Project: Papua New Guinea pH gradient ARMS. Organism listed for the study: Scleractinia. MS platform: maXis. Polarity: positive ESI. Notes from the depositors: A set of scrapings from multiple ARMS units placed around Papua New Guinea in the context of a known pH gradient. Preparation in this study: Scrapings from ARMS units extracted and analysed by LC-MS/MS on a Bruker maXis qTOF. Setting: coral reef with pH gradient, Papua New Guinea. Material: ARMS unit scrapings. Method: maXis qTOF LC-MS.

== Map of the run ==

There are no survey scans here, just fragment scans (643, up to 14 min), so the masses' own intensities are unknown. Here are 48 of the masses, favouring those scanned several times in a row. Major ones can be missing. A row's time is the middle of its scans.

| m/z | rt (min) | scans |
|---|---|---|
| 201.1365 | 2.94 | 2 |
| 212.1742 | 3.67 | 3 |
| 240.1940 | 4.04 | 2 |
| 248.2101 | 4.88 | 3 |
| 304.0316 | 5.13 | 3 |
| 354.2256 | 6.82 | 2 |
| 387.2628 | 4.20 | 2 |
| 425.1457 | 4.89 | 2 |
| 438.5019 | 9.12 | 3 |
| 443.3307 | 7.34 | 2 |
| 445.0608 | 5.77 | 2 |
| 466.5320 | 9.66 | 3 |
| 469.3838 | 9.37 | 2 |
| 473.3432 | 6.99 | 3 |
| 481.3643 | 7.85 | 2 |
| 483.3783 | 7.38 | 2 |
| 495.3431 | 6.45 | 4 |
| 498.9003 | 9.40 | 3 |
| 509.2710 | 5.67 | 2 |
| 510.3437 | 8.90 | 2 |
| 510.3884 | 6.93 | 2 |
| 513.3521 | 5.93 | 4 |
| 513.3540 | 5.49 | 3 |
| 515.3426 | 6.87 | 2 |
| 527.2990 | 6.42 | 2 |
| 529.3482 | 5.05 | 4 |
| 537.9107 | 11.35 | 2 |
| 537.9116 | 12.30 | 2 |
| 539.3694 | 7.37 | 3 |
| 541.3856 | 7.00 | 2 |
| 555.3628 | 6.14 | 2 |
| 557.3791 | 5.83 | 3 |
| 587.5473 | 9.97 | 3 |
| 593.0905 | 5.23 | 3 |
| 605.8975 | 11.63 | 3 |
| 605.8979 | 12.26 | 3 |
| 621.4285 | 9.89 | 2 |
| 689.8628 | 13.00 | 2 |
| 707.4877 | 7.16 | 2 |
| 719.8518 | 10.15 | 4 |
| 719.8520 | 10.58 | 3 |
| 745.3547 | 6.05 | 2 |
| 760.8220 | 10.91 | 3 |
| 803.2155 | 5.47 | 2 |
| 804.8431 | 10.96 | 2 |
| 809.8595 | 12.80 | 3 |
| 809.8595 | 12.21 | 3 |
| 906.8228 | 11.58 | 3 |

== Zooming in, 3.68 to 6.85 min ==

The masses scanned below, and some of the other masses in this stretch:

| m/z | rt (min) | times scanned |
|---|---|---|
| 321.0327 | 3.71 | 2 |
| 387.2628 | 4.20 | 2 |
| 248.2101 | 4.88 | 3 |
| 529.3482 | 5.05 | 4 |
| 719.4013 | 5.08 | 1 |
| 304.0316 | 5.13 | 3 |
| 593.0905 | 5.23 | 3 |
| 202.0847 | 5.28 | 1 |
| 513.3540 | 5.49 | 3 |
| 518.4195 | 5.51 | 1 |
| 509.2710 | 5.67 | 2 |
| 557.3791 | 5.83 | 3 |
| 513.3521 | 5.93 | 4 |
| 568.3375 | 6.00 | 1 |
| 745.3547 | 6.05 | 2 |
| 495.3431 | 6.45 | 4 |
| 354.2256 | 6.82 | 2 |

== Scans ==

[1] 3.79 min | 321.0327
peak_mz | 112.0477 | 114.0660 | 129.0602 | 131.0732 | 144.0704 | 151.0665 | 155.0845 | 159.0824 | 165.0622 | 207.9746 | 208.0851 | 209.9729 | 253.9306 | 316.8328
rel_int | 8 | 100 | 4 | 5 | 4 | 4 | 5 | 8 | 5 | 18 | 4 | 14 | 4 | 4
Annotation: Best ion formula, uncertain: C13H14BrN4O+. Estimated probability 0.58.
Structure candidates for C13H13BrN4O [M+H]+, most likely first:
48% CN1C(=O)C(Cc2c[nH]c3cc(Br)ccc23)N=C1N
52% not listed

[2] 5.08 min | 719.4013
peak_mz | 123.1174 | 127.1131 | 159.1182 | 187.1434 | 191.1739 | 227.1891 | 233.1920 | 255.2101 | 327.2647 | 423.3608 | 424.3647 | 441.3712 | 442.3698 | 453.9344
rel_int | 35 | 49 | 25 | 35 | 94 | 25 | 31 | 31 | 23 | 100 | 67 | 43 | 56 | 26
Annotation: Peaks explained: 127.1131 C8H15O+, 123.1174 C9H15+. Best ion formula, uncertain: C36H63O12S+. Estimated probability 0.58.
Structure candidates for C36H62O12S [M+H]+, most likely first:
36% CC(C)(O)C1CCC2(CO)C(O)CC3(C)C(CCC4C5(C)CCC(OC6OC(CO)C(O)C(O)C6OS(=O)(=O)O)C(C)(C)C5CCC43C)C12
4% CC(C)=CCCC(C)(O)C1CCC2(C)C1C(OS(=O)(=O)O)CC1C3(C)CCC(OC4OC(CO)C(O)C(O)C4O)C(C)(C)C3C(O)CC12C
60% not listed

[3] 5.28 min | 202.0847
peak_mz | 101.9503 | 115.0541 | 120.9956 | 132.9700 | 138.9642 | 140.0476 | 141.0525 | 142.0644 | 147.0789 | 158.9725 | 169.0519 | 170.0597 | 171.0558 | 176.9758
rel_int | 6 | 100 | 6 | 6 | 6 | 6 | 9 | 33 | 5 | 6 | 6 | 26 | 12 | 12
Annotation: Mass differences fit C2H4O2 to 142.0644. Peaks explained: 170.0597 C11H8NO+, 147.0789 C10H11O+, 142.0644 C10H8N+, 140.0476 C10H6N+, 115.0541 C9H7+. Ion C12H12NO2+, likely [M+H]+ of C12H11NO2; structure open. Estimated probability 0.82.

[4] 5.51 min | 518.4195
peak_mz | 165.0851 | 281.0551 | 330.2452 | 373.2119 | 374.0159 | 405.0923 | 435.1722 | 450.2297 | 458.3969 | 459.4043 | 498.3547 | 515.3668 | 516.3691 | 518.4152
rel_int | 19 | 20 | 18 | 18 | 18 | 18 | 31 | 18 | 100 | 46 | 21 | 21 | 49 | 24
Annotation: Mass differences fit C2H4O2 to 458.3969. Best ion formula, uncertain: C32H56NO4+. Much of the strong signal is not assigned to this ion.

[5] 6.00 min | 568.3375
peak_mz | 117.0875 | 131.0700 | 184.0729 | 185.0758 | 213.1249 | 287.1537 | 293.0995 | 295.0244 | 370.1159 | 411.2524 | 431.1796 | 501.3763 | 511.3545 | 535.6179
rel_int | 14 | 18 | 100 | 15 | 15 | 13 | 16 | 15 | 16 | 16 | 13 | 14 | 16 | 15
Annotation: Best ion formula, uncertain: C30H51NO7P+. A better scan would help confirm this. Estimated probability 0.87.

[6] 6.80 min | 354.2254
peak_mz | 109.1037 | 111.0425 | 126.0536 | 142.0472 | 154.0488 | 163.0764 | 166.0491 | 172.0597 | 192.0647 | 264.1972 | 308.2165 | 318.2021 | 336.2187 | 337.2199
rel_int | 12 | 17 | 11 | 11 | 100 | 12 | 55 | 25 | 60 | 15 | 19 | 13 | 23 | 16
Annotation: Mass differences fit 2 H2O to 318.2021, CH2O2 to 308.2165. Best ion formula, uncertain: C19H32NO5+. Estimated probability 0.84.

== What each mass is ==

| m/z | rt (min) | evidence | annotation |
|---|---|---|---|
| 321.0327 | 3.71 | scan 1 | tentatively C13H14BrN4O+ |
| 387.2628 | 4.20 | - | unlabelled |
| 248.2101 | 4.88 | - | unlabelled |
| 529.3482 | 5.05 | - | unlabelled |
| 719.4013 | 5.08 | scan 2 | tentatively C36H63O12S+ |
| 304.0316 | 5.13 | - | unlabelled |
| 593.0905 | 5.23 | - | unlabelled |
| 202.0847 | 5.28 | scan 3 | probably C12H11NO2 [M+H]+ |
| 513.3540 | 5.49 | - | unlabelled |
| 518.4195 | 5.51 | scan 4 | tentatively C32H56NO4+ (the spectrum may be mixed) |
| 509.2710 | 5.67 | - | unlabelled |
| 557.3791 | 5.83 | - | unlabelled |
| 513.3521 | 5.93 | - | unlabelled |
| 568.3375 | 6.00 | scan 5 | tentatively C30H51NO7P+ |
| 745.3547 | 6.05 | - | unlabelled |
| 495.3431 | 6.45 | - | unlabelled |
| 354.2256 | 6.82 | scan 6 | tentatively C19H32NO5+ |